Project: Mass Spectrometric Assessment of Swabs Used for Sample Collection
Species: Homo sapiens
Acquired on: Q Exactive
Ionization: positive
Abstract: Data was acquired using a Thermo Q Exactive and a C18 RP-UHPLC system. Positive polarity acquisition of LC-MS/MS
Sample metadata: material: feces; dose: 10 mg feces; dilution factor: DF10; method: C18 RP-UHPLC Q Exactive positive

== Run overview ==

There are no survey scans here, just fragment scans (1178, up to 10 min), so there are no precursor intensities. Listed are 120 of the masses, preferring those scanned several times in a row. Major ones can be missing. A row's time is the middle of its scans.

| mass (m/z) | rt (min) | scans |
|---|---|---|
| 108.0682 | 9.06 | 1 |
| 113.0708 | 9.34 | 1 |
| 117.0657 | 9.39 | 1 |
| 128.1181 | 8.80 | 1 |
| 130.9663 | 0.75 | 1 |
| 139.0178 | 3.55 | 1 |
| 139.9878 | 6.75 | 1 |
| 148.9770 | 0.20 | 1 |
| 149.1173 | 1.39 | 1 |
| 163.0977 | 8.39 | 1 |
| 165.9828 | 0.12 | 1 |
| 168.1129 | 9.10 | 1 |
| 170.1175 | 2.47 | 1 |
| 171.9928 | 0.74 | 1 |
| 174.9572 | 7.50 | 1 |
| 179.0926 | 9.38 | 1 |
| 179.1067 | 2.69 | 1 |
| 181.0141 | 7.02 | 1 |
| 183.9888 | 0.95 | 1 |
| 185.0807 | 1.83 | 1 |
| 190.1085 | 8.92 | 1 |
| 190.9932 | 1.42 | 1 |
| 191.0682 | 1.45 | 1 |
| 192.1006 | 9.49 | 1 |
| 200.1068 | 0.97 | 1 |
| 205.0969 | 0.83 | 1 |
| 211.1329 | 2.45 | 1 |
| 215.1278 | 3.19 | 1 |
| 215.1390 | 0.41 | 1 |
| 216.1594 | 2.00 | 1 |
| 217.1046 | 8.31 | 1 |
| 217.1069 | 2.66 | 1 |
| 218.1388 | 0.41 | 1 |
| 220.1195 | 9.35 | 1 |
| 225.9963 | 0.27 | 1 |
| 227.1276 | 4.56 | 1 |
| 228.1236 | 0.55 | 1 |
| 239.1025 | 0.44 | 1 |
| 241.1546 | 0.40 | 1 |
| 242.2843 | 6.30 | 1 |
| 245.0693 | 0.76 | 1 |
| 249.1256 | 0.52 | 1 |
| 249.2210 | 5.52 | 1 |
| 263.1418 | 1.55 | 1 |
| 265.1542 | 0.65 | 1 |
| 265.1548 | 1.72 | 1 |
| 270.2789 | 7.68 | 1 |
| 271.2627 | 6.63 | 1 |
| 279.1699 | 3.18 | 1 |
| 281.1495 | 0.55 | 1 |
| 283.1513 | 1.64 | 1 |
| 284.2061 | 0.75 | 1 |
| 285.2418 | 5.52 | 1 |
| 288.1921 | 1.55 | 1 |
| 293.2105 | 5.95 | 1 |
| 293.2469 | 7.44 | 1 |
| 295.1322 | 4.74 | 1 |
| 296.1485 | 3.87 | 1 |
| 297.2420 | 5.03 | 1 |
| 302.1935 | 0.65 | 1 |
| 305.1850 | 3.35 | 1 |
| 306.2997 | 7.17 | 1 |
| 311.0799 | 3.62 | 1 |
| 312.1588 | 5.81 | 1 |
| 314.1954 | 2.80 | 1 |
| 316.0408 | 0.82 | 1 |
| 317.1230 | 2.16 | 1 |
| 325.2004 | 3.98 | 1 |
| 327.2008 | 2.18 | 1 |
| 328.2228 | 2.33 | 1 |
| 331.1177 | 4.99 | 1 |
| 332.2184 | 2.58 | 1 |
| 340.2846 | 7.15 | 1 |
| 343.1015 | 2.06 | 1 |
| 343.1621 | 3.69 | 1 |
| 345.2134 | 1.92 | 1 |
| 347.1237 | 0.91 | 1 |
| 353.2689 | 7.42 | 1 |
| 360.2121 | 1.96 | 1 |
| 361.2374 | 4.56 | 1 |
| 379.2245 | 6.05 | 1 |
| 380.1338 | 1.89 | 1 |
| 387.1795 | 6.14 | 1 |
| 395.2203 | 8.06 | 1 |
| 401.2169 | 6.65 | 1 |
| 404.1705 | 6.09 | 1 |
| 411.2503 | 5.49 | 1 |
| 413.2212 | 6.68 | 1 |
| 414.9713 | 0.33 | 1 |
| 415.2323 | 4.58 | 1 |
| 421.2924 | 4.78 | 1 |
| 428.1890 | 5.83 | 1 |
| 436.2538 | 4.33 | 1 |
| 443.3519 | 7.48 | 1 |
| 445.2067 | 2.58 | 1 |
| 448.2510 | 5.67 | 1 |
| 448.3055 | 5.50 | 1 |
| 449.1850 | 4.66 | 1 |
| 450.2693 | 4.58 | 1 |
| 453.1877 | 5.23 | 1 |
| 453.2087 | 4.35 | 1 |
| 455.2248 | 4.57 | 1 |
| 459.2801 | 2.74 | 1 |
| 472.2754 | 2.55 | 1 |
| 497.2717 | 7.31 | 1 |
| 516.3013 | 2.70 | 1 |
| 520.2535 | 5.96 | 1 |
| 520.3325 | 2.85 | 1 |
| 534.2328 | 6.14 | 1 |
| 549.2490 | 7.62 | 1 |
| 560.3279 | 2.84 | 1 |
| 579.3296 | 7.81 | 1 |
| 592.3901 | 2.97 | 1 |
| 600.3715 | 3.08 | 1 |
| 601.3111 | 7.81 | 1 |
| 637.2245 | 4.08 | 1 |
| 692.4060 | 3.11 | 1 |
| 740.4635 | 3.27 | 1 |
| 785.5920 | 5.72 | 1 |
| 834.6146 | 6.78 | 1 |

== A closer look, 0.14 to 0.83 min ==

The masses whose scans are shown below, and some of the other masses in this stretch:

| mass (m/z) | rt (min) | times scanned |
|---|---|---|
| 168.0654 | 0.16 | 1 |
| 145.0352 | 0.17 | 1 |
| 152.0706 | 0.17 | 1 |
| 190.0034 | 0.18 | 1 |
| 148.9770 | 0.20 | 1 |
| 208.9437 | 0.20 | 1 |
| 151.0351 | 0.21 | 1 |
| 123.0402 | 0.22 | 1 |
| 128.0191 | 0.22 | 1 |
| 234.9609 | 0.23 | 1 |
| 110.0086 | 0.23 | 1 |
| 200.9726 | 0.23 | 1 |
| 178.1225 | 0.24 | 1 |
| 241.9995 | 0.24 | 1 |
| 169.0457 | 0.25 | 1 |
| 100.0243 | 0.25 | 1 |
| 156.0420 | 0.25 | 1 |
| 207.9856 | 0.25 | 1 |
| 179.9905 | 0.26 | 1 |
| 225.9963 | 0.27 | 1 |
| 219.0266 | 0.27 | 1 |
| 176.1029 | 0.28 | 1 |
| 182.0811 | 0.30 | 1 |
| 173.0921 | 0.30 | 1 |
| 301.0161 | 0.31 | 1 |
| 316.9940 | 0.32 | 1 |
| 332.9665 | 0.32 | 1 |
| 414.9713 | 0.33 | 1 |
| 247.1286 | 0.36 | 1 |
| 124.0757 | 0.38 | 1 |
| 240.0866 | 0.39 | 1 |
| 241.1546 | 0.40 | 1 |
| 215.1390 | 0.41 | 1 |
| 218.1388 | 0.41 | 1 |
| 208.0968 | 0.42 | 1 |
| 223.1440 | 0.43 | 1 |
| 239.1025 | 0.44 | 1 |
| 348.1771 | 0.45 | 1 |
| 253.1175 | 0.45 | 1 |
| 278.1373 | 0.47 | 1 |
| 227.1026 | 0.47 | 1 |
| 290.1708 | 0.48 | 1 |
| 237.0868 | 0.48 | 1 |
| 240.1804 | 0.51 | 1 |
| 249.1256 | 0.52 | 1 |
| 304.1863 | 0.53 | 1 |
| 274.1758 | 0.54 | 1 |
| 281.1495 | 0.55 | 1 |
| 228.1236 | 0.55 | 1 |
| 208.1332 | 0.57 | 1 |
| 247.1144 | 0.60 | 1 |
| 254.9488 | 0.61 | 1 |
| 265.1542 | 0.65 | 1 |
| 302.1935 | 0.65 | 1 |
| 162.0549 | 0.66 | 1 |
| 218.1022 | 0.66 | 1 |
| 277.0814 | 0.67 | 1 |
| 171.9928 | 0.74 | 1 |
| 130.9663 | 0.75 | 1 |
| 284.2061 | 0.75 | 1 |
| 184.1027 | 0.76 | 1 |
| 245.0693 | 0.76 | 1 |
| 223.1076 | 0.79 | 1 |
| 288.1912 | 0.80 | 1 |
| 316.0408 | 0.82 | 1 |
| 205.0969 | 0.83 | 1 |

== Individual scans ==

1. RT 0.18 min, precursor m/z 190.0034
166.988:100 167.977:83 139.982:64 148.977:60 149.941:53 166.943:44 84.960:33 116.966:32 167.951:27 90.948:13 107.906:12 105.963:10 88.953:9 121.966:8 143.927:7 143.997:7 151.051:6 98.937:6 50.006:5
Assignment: Likely inorganic or metal-containing ion. Confidence 0.80.

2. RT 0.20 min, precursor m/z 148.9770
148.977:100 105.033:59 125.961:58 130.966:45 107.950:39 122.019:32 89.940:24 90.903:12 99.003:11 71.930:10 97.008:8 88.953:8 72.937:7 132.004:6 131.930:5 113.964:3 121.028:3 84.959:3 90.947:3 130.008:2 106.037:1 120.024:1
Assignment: Likely iron adduct ion: FeC2H7NO3+. Confidence 0.97.

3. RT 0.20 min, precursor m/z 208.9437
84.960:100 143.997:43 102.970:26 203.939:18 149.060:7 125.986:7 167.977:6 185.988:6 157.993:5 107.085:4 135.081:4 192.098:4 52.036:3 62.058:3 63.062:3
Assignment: Likely inorganic or metal-containing ion. Confidence 0.80.

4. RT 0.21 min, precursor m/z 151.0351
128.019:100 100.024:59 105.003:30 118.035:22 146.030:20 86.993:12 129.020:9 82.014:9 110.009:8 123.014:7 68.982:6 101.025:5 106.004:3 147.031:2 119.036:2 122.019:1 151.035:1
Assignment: Likely magnesium adduct ion: MgC5H7N2O2+. Confidence 0.79.

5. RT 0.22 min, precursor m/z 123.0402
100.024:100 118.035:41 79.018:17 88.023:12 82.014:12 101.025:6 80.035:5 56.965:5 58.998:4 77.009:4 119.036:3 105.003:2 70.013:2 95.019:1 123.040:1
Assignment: Likely magnesium adduct ion: MgC4H7N2O+. A better scan would help confirm this. Confidence 0.85.

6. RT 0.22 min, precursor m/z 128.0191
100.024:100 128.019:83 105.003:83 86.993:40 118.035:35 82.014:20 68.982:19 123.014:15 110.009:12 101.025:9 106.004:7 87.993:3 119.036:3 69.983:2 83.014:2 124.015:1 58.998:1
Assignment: Likely magnesium adduct ion: MgC3H6NO3+. Confidence 0.73.

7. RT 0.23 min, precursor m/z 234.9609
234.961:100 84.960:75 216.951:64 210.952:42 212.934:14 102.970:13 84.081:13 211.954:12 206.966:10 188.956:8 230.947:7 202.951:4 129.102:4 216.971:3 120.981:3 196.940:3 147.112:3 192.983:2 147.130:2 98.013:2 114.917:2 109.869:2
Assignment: Likely inorganic or metal-containing ion. Confidence 0.80.

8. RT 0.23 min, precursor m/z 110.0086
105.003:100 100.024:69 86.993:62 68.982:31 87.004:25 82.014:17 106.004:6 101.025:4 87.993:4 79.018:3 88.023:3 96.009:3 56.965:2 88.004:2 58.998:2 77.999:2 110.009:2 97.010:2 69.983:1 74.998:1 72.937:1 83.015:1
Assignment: Likely magnesium adduct ion: MgC3H4NO2+. Confidence 0.88.

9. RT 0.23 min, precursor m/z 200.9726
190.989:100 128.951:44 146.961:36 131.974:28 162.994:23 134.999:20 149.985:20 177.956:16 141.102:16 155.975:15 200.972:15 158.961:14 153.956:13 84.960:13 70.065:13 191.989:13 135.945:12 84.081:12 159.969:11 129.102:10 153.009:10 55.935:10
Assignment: Likely calcium adduct ion: CaC8H3NO3+. A better scan would help confirm this. Confidence 0.91.

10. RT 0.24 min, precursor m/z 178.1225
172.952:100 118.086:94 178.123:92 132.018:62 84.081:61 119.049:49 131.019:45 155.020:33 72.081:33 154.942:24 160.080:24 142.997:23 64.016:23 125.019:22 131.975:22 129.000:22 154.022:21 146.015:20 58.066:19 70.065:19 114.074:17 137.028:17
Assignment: Likely formula C11H15NO ([M+H]+, ion C11H16NO+). Some main peaks are unassigned, so the spectrum may be mixed.

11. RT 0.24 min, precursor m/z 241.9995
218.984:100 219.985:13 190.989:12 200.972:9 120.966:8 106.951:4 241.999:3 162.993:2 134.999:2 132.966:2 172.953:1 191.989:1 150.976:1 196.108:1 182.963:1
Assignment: Likely inorganic or metal-containing ion. Confidence 0.80.

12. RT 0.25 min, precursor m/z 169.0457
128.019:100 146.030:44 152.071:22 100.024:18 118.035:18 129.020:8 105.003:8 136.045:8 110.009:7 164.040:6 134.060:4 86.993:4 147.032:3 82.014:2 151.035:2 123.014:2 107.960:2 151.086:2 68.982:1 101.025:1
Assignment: Likely magnesium adduct ion: MgC5H9N2O3+. Confidence 0.93.

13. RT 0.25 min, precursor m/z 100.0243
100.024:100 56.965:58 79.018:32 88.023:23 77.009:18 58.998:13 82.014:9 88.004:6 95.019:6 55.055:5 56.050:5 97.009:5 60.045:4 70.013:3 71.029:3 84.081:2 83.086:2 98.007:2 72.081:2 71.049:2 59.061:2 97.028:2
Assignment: Mass differences fit H2O to 82.014. No confident formula. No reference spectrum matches.

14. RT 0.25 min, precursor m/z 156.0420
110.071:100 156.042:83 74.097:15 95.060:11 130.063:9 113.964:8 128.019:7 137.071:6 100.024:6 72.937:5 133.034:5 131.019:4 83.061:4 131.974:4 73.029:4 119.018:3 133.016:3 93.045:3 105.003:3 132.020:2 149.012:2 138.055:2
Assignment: Ion formula probably C3H11NO4P+. This spectrum alone may not be enough to confirm it. Some main peaks are unassigned, so the spectrum may be mixed.

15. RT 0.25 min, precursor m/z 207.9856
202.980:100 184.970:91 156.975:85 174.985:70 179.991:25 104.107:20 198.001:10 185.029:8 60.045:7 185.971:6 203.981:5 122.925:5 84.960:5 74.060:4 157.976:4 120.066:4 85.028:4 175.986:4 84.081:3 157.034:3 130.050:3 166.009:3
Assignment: Likely inorganic or metal-containing ion. Confidence 0.80.

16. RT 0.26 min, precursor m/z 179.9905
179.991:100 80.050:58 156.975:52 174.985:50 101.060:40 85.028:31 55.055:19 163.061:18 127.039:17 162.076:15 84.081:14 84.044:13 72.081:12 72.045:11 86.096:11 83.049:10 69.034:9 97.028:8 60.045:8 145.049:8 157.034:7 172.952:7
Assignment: No confident formula. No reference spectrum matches.

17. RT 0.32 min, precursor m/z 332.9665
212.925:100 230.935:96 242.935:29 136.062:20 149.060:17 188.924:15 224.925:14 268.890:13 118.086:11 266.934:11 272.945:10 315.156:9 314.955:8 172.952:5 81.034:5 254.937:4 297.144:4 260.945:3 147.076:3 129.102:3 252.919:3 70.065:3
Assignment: Likely inorganic or metal-containing ion. Confidence 0.80.

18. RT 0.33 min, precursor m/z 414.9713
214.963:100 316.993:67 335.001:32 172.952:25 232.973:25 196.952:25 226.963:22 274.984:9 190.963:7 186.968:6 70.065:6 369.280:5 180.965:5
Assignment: Likely inorganic or metal-containing ion. Confidence 0.80.

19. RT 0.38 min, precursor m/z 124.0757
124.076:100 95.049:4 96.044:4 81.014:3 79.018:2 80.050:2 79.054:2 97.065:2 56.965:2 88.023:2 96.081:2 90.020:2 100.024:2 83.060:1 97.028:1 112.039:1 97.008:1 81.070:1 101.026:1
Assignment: Likely formula C7H9NO ([M+H]+, ion C7H10NO+). Confidence 0.80.
Fragment ions:
124.076: C7H10NO+ precursor
97.065: C6H9O+
96.081: C6H10N+
96.044: C5H6NO+
95.049: C6H7O+
81.070: C6H9+
80.050: C5H6N+
79.054: C6H7+
79.018: C5H3O+
Candidates for C7H9NO [M+H]+, with the chance of each:
1-Ethyl-1H-pyrrole-2-carbaldehyde, CCn1cccc1C=O (0.15)
5,6,7,8-tetrahydropyrrolizin-1-one, O=C1C=CN2CCCC12 (0.04)
other (0.81)

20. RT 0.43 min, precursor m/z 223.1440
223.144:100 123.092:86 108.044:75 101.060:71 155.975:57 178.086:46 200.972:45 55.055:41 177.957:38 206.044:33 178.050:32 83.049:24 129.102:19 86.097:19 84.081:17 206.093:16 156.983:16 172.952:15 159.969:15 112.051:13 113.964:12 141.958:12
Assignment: The ion is C12H19N2O2+. A better scan would help confirm this. Confidence 0.95.
Fragment ions:
223.144: C12H19N2O2+ precursor
178.086: C10H12NO2+
129.102: C6H13N2O+
123.092: C7H11N2+
108.044: C6H6NO+
101.060: C5H9O2+
86.097: C5H12N+
84.081: C5H10N+
83.049: C5H7O+
55.055: C4H7+

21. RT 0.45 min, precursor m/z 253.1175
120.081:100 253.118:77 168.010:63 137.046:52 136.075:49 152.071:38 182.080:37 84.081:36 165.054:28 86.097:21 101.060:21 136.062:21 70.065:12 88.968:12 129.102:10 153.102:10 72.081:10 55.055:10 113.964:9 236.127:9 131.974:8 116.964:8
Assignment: By mass alone: 153.102 C8H13N2O+, 152.071 C8H10NO2+, 120.081 C8H10N+, 101.060 C5H9O2+, 86.097 C5H12N+, 84.081 C5H10N+, 72.081 C4H10N+, 70.065 C4H8N+, 55.055 C4H7+. No confident formula. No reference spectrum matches.

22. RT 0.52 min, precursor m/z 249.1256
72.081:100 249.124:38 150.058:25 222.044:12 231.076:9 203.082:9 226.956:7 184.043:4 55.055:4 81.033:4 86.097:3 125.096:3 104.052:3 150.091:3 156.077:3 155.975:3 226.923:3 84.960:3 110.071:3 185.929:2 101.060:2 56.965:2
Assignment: [M+H]+ of C10H20N2O3S; probably CSCCC(NC(=O)C(N)C(C)C)C(=O)O or a near isomer. Confidence 0.71.
Fragment ions:
249.124: C10H21N2O3S+ precursor
150.058: C5H12NO2S+
72.081: C4H10N+
55.055: C4H7+

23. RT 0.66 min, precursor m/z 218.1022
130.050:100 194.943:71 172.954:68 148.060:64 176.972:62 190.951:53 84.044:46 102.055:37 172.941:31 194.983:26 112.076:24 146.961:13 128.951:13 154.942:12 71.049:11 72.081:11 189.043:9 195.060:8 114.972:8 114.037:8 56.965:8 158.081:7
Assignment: Likely formula C9H15NO5 ([M+H]+, ion C9H16NO5+).

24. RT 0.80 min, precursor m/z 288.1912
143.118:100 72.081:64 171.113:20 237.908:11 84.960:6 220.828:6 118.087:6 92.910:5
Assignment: Tentatively Ala-Val-Val, CC(N)C(=O)NC(C(=O)NC(C(=O)O)C(C)C)C(C)C or a related isomer (C13H25N3O4, [M+H]+). Confidence 0.70.
Fragment ions:
171.113: C8H15N2O2+
143.118: C7H15N2O+
118.087: C5H12NO2+
72.081: C4H10N+

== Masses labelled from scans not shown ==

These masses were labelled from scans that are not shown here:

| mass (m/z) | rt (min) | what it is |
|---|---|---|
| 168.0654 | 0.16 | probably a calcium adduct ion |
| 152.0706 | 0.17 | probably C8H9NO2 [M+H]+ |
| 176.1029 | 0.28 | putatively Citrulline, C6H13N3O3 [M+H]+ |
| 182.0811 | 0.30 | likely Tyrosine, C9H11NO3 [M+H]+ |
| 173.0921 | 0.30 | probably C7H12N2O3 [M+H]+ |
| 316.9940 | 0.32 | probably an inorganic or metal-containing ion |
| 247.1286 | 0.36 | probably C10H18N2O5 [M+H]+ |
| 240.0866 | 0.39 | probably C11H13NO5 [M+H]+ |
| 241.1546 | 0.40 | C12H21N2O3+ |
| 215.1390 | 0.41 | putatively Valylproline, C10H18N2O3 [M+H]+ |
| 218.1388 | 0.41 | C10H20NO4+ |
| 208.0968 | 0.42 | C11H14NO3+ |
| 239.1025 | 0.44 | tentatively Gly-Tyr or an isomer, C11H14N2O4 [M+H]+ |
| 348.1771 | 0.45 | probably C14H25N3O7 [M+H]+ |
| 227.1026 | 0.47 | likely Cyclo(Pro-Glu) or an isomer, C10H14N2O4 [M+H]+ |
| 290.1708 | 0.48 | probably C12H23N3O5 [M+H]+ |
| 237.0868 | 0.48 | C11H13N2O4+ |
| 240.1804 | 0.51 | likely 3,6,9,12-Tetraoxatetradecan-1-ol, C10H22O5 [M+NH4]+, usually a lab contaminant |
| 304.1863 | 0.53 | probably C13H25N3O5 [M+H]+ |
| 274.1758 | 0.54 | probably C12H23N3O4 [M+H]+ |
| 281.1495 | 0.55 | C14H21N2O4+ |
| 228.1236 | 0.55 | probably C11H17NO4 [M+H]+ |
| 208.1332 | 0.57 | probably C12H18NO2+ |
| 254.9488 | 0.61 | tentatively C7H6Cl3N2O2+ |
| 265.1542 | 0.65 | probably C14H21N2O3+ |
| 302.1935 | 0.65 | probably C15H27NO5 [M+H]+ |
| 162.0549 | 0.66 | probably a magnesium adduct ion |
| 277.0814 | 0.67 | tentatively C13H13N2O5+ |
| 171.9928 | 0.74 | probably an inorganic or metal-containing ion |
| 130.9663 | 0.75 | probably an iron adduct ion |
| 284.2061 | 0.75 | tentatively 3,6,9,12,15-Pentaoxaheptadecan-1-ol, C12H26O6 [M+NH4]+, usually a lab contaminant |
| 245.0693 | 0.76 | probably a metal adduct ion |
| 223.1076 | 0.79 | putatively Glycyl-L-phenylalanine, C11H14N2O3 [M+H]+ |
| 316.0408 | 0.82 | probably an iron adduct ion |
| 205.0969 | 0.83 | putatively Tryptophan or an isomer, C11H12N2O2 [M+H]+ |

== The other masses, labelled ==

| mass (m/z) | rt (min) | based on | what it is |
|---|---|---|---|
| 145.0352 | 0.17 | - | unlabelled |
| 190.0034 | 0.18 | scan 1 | probably an inorganic or metal-containing ion |
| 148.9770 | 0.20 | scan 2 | probably an iron adduct ion |
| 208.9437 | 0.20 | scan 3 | probably an inorganic or metal-containing ion |
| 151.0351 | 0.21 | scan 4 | probably a magnesium adduct ion |
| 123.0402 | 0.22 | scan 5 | probably a magnesium adduct ion |
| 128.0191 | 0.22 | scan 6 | probably a magnesium adduct ion |
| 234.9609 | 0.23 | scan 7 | probably an inorganic or metal-containing ion |
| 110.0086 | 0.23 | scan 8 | probably a magnesium adduct ion |
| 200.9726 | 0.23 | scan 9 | probably a calcium adduct ion |
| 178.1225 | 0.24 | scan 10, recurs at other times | probably C11H15NO [M+H]+ (the spectrum may be mixed) (perhaps background, or a peak's tail) |
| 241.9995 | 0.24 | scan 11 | probably an inorganic or metal-containing ion |
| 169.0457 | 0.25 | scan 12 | probably a magnesium adduct ion |
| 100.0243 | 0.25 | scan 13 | unlabelled |
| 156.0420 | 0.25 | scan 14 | tentatively C3H11NO4P+ (the spectrum may be mixed) |
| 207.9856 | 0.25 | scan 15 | probably an inorganic or metal-containing ion |
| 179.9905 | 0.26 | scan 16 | unlabelled |
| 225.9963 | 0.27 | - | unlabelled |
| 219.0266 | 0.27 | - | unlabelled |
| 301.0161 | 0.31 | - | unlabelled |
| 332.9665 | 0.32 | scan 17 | probably an inorganic or metal-containing ion |
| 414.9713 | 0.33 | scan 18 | probably an inorganic or metal-containing ion |
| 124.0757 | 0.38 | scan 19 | probably C7H9NO [M+H]+ |
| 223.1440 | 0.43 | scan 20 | probably C12H19N2O2+ |
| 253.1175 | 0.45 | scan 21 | unlabelled |
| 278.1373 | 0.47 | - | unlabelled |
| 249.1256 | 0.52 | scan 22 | likely CSCCC(NC(=O)C(N)C(C)C)C(=O)O or an isomer, C10H20N2O3S [M+H]+ |
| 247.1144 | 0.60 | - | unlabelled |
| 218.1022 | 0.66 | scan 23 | probably C9H15NO5 [M+H]+ |
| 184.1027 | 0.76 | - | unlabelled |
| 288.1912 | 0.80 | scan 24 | tentatively Ala-Val-Val or an isomer, C13H25N3O4 [M+H]+ |